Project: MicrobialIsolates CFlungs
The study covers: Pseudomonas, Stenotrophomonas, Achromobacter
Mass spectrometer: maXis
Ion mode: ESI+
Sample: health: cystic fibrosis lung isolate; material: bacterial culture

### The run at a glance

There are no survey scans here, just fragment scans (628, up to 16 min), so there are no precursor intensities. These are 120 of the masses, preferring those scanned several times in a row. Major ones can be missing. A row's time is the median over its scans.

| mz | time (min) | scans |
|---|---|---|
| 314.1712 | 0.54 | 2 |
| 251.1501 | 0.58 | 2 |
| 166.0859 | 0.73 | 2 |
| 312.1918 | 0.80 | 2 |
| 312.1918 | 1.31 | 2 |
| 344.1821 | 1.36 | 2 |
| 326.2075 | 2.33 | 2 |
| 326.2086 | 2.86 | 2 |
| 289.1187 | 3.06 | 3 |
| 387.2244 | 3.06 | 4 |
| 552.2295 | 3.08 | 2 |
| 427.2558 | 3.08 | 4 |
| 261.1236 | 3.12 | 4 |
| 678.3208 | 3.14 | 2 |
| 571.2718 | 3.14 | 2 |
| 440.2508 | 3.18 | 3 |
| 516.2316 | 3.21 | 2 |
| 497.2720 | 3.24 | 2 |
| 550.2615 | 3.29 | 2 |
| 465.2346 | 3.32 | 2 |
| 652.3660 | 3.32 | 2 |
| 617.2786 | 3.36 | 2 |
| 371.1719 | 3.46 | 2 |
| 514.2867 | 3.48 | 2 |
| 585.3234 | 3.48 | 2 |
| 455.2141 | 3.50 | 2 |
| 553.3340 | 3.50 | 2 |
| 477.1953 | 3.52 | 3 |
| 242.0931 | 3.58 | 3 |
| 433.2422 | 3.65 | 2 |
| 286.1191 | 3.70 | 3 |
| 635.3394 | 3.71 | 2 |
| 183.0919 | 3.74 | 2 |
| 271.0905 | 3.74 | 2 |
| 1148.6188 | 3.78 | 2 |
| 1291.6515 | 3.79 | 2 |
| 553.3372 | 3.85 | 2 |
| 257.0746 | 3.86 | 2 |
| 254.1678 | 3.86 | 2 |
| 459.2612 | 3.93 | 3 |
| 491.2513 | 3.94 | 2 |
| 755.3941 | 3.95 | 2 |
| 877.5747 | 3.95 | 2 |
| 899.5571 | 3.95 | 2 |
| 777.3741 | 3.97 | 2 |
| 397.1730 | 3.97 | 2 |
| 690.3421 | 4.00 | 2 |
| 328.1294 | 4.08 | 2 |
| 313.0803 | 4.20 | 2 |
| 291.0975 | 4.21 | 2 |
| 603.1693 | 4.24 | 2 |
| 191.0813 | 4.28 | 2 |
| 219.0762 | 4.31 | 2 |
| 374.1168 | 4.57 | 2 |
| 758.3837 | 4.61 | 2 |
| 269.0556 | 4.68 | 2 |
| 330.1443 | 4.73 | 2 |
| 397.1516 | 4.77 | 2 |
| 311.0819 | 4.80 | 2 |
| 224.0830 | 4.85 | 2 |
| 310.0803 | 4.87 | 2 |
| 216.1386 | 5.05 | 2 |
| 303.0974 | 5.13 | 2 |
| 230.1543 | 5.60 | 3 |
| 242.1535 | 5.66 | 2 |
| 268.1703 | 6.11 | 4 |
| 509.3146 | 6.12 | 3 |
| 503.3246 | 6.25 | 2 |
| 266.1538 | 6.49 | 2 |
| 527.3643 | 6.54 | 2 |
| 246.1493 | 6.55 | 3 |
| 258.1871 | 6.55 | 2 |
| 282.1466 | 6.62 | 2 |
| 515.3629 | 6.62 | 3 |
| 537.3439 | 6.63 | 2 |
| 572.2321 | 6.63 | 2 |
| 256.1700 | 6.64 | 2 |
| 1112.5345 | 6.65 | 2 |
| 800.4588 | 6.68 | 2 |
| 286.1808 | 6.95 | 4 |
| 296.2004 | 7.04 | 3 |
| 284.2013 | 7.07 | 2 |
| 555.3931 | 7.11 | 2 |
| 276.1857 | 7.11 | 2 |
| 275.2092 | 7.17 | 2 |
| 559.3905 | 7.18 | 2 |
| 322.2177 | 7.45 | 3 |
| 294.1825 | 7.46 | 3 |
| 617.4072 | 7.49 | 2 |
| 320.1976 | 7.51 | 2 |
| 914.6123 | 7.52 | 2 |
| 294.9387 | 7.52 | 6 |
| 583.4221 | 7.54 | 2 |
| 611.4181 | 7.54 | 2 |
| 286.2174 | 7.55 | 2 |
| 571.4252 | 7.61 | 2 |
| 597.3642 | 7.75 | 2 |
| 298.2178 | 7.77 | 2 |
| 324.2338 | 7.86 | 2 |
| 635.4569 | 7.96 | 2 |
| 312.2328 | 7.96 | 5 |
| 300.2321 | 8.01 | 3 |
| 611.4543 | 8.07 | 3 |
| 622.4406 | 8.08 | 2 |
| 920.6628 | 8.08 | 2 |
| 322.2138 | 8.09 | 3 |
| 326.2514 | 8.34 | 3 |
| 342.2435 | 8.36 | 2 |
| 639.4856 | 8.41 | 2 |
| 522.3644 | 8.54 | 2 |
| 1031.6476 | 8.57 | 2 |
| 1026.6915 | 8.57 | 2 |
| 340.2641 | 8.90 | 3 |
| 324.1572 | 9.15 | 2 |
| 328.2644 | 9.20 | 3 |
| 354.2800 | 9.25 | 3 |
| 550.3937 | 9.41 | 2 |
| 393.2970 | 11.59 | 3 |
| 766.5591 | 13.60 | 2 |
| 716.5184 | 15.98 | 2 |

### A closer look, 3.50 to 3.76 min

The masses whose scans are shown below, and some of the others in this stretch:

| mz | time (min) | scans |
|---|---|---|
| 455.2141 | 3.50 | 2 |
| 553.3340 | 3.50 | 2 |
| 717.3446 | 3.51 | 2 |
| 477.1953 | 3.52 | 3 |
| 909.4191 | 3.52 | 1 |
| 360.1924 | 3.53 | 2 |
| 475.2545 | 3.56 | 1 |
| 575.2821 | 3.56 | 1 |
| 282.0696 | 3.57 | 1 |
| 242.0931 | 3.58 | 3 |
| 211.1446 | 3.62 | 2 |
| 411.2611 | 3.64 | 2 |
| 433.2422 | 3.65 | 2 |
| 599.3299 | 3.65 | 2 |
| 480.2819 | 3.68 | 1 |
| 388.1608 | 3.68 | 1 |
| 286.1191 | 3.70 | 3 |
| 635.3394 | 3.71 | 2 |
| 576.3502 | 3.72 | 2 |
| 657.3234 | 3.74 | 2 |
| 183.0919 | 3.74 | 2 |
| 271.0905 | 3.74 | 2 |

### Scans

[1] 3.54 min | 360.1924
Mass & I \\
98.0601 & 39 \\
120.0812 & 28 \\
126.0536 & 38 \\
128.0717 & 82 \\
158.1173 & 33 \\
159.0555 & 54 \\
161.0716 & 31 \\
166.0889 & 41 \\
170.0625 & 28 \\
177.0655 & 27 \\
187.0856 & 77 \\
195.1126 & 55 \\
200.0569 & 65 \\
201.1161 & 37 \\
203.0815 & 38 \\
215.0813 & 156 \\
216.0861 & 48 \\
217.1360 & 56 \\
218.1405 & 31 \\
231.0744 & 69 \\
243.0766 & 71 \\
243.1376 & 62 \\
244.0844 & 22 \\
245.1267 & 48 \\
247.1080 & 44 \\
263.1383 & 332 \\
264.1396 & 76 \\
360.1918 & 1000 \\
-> Tentative formulas, best first: C19H26N3O4+, score 0.40. Low-mass fragments fit 120.0812 C8H10N+.

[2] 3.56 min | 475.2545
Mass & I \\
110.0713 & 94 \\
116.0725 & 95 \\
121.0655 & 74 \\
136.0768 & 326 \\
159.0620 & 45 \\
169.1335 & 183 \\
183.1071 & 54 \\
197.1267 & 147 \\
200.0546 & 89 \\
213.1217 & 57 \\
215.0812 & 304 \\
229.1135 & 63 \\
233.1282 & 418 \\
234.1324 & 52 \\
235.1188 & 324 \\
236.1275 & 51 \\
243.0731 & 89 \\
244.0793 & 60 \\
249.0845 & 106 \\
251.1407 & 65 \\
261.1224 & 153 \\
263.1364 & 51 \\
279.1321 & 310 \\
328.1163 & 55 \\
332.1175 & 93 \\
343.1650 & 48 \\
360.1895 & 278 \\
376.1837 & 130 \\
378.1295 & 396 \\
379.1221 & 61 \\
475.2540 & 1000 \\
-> Low-mass fragments fit 136.0768 C8H10NO+, 121.0655 C8H9O+.

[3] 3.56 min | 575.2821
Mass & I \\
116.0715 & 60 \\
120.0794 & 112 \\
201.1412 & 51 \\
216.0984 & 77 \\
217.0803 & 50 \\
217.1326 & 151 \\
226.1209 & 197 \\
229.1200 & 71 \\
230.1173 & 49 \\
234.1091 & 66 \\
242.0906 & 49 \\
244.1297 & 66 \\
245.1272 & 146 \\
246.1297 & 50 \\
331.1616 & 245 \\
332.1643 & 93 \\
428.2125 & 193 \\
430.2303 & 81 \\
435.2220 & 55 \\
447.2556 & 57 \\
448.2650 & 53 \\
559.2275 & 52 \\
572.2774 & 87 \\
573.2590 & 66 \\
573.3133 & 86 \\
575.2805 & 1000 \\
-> Best ion formula, uncertain: C27H39N6O8+.
Fragment ions:
  116.0715 = C5H10NO2+
  216.0984 = C8H14N3O4+
  217.1326 = C13H17N2O+
  229.1200 = C11H13N6+
  230.1173 = C14H16NO2+
  234.1091 = C8H16N3O5+
  244.1297 = C10H18N3O4+
  245.1272 = C14H17N2O2+
  331.1616 = C13H23N4O6+
  428.2125 = C18H30N5O7+
  575.2805 = precursor
Chance of each structure for C27H38N6O8 [M+H]+:
  NC(=O)CCC(NC(=O)C1CCCN1C(=O)C1CCCN1C(=O)C(N)Cc1ccccc1)C(=O)NC(CO)C(=O)O: 39%
  none of these: 61%

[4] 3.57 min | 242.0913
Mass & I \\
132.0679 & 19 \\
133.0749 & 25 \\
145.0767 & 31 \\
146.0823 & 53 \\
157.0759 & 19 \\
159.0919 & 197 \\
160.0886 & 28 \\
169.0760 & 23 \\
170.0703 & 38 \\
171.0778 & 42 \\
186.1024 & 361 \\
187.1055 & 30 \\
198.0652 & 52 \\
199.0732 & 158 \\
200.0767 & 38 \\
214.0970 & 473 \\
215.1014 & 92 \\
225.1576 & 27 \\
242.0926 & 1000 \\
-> C13H12N3O2+; most likely C13H11N3O2 as [M+H]+. No structure assigned.
Fragment ions:
  133.0749 = C8H9N2+
  145.0767 = C9H9N2+
  157.0759 = C10H9N2+
  159.0919 = C10H11N2+
  169.0760 = C11H9N2+
  170.0703 = C10H8N3+
  186.1024 = C11H12N3+
  198.0652 = C11H8N3O+
  199.0732 = C11H9N3O+•
  214.0970 = C12H12N3O+
  242.0926 = precursor

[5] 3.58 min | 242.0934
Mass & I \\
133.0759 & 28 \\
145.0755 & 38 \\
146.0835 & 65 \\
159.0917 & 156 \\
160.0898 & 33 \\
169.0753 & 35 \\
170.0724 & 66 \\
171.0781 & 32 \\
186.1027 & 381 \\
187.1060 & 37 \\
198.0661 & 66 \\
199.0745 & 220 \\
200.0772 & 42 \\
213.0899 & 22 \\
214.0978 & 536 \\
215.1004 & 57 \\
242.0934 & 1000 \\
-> Composition C13H12N3O2+; not identified further.
Fragment ions:
  133.0759 = C8H9N2+
  145.0755 = C9H9N2+
  146.0835 = C9H10N2+•
  159.0917 = C10H11N2+
  169.0753 = C11H9N2+
  186.1027 = C11H12N3+
  198.0661 = C11H8N3O+
  214.0978 = C12H12N3O+
  242.0934 = precursor

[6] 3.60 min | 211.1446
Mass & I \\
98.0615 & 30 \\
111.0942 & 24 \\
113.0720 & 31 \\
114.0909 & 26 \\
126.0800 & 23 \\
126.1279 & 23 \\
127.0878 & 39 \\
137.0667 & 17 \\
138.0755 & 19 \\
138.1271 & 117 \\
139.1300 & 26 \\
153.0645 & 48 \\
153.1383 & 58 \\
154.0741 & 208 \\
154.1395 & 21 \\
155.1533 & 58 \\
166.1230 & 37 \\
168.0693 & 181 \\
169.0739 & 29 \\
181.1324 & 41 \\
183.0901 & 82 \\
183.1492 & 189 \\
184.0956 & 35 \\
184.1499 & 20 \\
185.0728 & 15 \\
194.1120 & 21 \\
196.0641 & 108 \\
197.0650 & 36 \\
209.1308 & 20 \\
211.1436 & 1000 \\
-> Tentatively Cyclo(proline-leucine), CC(C)CC1NC(=O)C2CCCN2C1=O or a related isomer (C11H18N2O2, [M+H]+). Likely class: Carboxylic acids and derivatives.
Fragment ions:
  113.0720 = C5H9N2O+
  114.0909 = C6H12NO+
  126.1279 = C8H16N+
  138.1271 = C9H16N+
  153.0645 = C7H9N2O2+
  153.1383 = C9H17N2+
  154.0741 = C7H10N2O2+•
  155.1533 = C9H19N2+
  166.1230 = C10H16NO+
  181.1324 = C10H17N2O+
  183.1492 = C10H19N2O+
  211.1436 = precursor

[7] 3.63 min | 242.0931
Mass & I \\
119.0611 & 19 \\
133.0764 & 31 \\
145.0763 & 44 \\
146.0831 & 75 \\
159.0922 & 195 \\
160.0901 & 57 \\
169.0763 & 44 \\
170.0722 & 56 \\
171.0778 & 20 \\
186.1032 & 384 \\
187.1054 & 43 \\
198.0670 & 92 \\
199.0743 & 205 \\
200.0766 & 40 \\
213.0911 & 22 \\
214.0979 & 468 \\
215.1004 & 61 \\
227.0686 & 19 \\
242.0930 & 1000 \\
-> C13H12N3O2+; most likely C13H11N3O2 as [M+H]+. No structure assigned.
Fragment ions:
  119.0611 = C7H7N2+
  133.0764 = C8H9N2+
  145.0763 = C9H9N2+
  146.0831 = C9H10N2+•
  159.0922 = C10H11N2+
  169.0763 = C11H9N2+
  186.1032 = C11H12N3+
  198.0670 = C11H8N3O+
  214.0979 = C12H12N3O+
  242.0930 = precursor

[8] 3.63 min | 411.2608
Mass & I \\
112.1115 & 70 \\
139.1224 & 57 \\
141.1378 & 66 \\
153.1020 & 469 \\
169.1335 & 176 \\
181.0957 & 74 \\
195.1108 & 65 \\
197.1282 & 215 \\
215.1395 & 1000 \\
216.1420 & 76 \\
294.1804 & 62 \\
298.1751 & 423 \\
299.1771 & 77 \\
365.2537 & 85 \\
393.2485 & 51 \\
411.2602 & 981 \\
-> C20H35N4O5+; most likely C20H34N4O5 as [M+H]+. No structure assigned.
Fragment ions:
  112.1115 = C7H14N+
  139.1224 = C8H15N2+
  141.1378 = C8H17N2+
  153.1020 = C8H13N2O+
  169.1335 = C9H17N2O+
  181.0957 = C9H13N2O2+
  197.1282 = C10H17N2O2+
  215.1395 = C10H19N2O3+
  294.1804 = C15H24N3O3+
  298.1751 = C14H24N3O4+
  365.2537 = C19H33N4O3+
  393.2485 = C20H33N4O4+
  411.2602 = precursor

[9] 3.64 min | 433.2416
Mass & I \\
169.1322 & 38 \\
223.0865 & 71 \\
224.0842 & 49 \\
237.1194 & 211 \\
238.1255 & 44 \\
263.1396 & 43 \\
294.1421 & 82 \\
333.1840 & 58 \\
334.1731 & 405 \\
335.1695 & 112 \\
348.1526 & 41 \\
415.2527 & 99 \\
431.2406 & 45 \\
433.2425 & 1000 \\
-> Appears at about the same time as scan 8, and together they fit one molecule, C20H34N4O5, as [M+H]+ there and [M+Na]+ here. That would make the ion C20H34N4NaO5+.
Fragment ions:
  223.0865 = C14H11N2O+
  224.0842 = C15H12O2+•
  294.1421 = C12H21N3NaO4+
  334.1731 = C15H25N3NaO4+
  348.1526 = C15H23N3NaO5+

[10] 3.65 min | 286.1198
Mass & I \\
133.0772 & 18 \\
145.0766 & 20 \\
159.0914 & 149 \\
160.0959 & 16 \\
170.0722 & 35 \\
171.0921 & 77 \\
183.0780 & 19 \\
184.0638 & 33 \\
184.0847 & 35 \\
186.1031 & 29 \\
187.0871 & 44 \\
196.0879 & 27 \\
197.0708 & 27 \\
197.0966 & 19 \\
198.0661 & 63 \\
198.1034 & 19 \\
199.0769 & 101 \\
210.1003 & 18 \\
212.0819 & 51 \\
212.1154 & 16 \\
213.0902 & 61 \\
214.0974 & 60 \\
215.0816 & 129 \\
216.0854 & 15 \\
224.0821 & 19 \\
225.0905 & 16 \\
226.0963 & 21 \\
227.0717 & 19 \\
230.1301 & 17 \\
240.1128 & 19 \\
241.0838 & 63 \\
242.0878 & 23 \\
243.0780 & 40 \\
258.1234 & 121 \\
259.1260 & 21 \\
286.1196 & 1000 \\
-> Best ion formula, uncertain: C15H16N3O3+.
Fragment ions:
  145.0766 = C9H9N2+
  159.0914 = C10H11N2+
  171.0921 = C11H11N2+
  183.0780 = C11H9N3+•
  184.0638 = C11H8N2O+•
  184.0847 = C8H12N2O3+•
  186.1031 = C11H12N3+
  187.0871 = C11H11N2O+
  197.0708 = C12H9N2O+
  197.0966 = C14H13O+
  198.0661 = C11H8N3O+
  212.0819 = C12H10N3O+
  213.0902 = C14H13O2+
  214.0974 = C12H12N3O+
  215.0816 = C12H11N2O2+
  224.0821 = C13H10N3O+
  226.0963 = C13H12N3O+
  227.0717 = C14H11O3+
  230.1301 = C13H16N3O+
  240.1128 = C14H14N3O+
  243.0780 = C13H11N2O3+
  258.1234 = C14H16N3O2+
  286.1196 = precursor

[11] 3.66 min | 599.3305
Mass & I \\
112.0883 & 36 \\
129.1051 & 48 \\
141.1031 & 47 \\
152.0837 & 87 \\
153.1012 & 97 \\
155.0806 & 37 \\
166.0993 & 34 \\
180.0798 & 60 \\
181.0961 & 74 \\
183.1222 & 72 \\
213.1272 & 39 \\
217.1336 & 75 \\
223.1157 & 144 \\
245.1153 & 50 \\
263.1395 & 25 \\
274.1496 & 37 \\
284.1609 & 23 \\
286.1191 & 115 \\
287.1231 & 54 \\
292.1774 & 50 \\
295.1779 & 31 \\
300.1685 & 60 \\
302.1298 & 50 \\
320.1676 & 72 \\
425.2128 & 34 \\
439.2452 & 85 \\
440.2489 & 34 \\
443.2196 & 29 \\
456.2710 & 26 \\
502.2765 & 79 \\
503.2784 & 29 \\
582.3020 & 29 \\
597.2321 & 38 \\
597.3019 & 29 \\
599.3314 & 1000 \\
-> Mass differences fit NH3 to 582.3020. Low-mass fragments fit 141.1031 C7H13N2O+.

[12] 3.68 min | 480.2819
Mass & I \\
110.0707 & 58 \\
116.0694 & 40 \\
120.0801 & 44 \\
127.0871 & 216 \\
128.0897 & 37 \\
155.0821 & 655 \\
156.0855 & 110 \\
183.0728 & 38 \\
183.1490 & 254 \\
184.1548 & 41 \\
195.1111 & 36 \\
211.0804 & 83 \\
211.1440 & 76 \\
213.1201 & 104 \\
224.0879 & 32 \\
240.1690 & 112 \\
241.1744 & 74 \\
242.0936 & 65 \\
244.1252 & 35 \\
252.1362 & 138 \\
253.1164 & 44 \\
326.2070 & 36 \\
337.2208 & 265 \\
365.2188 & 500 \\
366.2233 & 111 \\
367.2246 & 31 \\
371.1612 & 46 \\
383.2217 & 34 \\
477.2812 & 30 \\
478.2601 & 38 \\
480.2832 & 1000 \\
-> Tentatively CCC(C)C(NC(=O)C1CCCN1C(=O)CNC(=O)C1CCCN1)C(=O)N1CCCC1C(=O)O or a related isomer (C23H37N5O6, [M+H]+). Likely class: Polypeptides.
Fragment ions:
  110.0707 = C5H8N3+
  120.0801 = C8H10N+
  127.0871 = C6H11N2O+
  155.0821 = C7H11N2O2+
  183.1490 = C10H19N2O+
  211.1440 = C11H19N2O2+
  213.1201 = C5H17N4O5+
  224.0879 = C6H14N3O6+
  240.1690 = C12H22N3O2+
  244.1252 = C5H18N5O6+
  326.2070 = C16H28N3O4+
  365.2188 = C18H29N4O4+
  480.2832 = precursor
Chance of each structure for C23H37N5O6 [M+H]+:
  CCC(C)C(NC(=O)C1CCCN1C(=O)CNC(=O)C1CCCN1)C(=O)N1CCCC1C(=O)O: 35%
  CC(C)CC(NC(=O)C1CCCN1C(=O)CNC(=O)C1CCCN1)C(=O)N1CCCC1C(=O)O (in silico): 4%
  none of these: 61%

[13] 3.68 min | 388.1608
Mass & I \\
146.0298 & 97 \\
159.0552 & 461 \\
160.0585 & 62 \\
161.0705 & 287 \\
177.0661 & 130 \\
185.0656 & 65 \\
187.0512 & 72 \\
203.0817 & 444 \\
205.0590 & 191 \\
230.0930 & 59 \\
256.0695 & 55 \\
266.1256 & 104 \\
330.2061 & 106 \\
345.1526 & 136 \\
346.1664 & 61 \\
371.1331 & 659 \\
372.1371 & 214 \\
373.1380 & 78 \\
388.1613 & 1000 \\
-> Tentative formulas, best first: C14H28N3NaO6P+, score 0.12. Mass differences fit NH3 to 371.1331, HNCO to 345.1526.

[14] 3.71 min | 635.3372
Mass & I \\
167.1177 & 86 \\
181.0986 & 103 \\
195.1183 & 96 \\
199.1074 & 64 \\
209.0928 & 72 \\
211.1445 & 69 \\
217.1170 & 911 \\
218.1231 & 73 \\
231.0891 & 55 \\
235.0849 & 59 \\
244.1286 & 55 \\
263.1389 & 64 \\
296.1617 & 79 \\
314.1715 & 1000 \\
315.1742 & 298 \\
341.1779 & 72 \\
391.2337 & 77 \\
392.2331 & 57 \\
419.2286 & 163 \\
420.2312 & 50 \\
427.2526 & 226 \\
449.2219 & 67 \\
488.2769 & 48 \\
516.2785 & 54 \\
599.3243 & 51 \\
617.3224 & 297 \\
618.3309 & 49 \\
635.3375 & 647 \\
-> C30H47N6O9+; most likely C30H46N6O9 as [M+H]+. No structure assigned.
Fragment ions:
  167.1177 = C9H15N2O+
  199.1074 = C9H15N2O3+
  209.0928 = C10H13N2O3+
  211.1445 = C11H19N2O2+
  217.1170 = C9H17N2O4+
  244.1286 = C10H18N3O4+
  263.1389 = C14H19N2O3+
  314.1715 = C14H24N3O5+
  392.2331 = C24H30N3O2+
  449.2219 = C18H33N4O9+
  488.2769 = C26H38N3O6+
  635.3375 = precursor

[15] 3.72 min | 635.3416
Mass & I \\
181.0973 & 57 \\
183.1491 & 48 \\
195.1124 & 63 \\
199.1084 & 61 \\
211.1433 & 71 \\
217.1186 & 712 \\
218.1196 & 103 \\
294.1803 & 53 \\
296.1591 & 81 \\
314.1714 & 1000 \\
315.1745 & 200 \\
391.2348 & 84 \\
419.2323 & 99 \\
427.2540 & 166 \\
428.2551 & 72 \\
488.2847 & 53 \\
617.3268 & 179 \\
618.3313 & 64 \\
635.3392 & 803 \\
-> C30H47N6O9+; most likely C30H46N6O9 as [M+H]+. No structure assigned.
Fragment ions:
  181.0973 = C9H13N2O2+
  183.1491 = C10H19N2O+
  195.1124 = C10H15N2O2+
  199.1084 = C9H15N2O3+
  211.1433 = C11H19N2O2+
  294.1803 = C15H24N3O3+
  296.1591 = C14H22N3O4+
  314.1714 = C14H24N3O5+
  427.2540 = C20H35N4O6+
  617.3268 = C30H45N6O8+
Chance of each structure for C30H46N6O9 [M+H]+:
  CC(C)CC(NC(=O)C1CCCN1C(=O)C1CCC(=O)N1)C(=O)N1CCCC1C(=O)N1CCCC1C(=O)NC(C(=O)O)C(C)O (in silico): 13%
  CCC(C)C(NC(=O)C1CCCN1C(=O)C1CCC(=O)N1)C(=O)N1CCCC1C(=O)N1CCCC1C(=O)NC(C(=O)O)C(C)O (in silico): 3%
  none of these: 84%

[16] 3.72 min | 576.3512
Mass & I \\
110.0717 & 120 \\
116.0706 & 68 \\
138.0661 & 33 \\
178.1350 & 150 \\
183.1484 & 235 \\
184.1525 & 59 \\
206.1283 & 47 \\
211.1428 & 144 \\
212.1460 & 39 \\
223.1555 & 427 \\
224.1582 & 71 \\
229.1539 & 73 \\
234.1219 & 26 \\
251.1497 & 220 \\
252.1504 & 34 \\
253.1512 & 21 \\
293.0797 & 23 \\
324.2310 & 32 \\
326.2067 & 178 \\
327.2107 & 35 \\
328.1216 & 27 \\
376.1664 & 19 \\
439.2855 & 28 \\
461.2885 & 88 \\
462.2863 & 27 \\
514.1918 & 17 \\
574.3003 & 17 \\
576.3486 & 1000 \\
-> C28H46N7O6+; most likely C28H45N7O6 as [M+H]+. No structure assigned. Likely class: Polypeptides.
Fragment ions:
  110.0717 = C5H8N3+
  116.0706 = C5H10NO2+
  138.0661 = C6H8N3O+
  183.1484 = C10H19N2O+
  206.1283 = C11H16N3O+
  229.1539 = C11H21N2O3+
  324.2310 = C22H30NO+
  576.3486 = precursor
Chance of each structure for C28H45N7O6 [M+H]+:
  CC(C)CC(NC(=O)C1CCCN1C(=O)C(CC(C)C)NC(=O)C(N)Cc1cnc[nH]1)C(=O)N1CCCC1C(=O)O: 13%
  CCC(C)C(NC(=O)C1CCCN1C(=O)C(NC(=O)C(N)Cc1cnc[nH]1)C(C)CC)C(=O)N1CCCC1C(=O)O (in silico): 4%
  CCC(C)C(NC(=O)C(N)Cc1cnc[nH]1)C(=O)N1CCCC1C(=O)NC(CC(C)C)C(=O)N1CCCC1C(=O)O (in silico): 3%
  none of these: 80%

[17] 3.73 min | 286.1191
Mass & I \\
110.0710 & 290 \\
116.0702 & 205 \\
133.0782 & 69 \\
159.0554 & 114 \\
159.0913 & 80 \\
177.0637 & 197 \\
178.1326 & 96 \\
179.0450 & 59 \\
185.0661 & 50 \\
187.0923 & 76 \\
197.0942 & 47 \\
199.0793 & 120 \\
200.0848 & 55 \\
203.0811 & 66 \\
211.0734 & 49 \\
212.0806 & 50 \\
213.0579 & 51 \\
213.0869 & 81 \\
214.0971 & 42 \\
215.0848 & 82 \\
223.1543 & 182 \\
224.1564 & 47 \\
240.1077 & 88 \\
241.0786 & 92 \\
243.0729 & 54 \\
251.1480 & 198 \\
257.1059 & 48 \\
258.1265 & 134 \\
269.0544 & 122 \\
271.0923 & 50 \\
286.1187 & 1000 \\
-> Best ion formula, uncertain: C15H16N3O3+.

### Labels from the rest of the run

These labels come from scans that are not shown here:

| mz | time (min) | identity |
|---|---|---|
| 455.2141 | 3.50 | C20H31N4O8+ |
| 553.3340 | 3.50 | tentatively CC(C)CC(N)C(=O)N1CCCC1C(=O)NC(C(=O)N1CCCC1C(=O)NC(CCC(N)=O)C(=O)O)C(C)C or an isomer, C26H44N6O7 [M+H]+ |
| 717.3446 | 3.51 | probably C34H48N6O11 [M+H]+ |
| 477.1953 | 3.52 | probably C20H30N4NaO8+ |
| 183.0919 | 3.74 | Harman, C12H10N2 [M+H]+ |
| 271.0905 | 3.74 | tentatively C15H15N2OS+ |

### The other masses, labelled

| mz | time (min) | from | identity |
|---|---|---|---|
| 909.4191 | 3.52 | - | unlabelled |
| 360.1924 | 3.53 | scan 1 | unlabelled |
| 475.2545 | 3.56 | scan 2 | unlabelled |
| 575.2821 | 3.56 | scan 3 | tentatively C27H39N6O8+ |
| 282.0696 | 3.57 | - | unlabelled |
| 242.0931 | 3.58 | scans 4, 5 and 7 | probably C13H11N3O2 [M+H]+ |
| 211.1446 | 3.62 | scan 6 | tentatively Cyclo(proline-leucine) or an isomer, C11H18N2O2 [M+H]+ |
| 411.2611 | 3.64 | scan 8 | probably C20H34N4O5 [M+H]+ |
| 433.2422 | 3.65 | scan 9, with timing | probably [M+Na]+ of the molecule that gives 411.2611 (C20H34N4O5) |
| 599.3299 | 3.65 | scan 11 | unlabelled |
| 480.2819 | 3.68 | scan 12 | tentatively CCC(C)C(NC(=O)C1CCCN1C(=O)CNC(=O)C1CCCN1)C(=O)N1CCCC1C(=O)O or an isomer, C23H37N5O6 [M+H]+ |
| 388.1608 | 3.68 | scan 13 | unlabelled |
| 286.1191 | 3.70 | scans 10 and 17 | tentatively C15H16N3O3+ |
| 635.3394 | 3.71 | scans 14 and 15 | probably C30H46N6O9 [M+H]+ |
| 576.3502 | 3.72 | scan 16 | probably C28H45N7O6 [M+H]+ |
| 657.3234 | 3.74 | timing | probably [M+Na]+ of the molecule that gives 635.3394 (C30H46N6O9) |

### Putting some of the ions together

- At 3.64 min, 2 masses probably come from one molecule, C20H34N4O5: 411.2611 [M+H]+ and 433.2422 [M+Na]+.
- At 3.71 min, 2 masses probably come from one molecule, C30H46N6O9: 635.3394 [M+H]+ and 657.3234 [M+Na]+.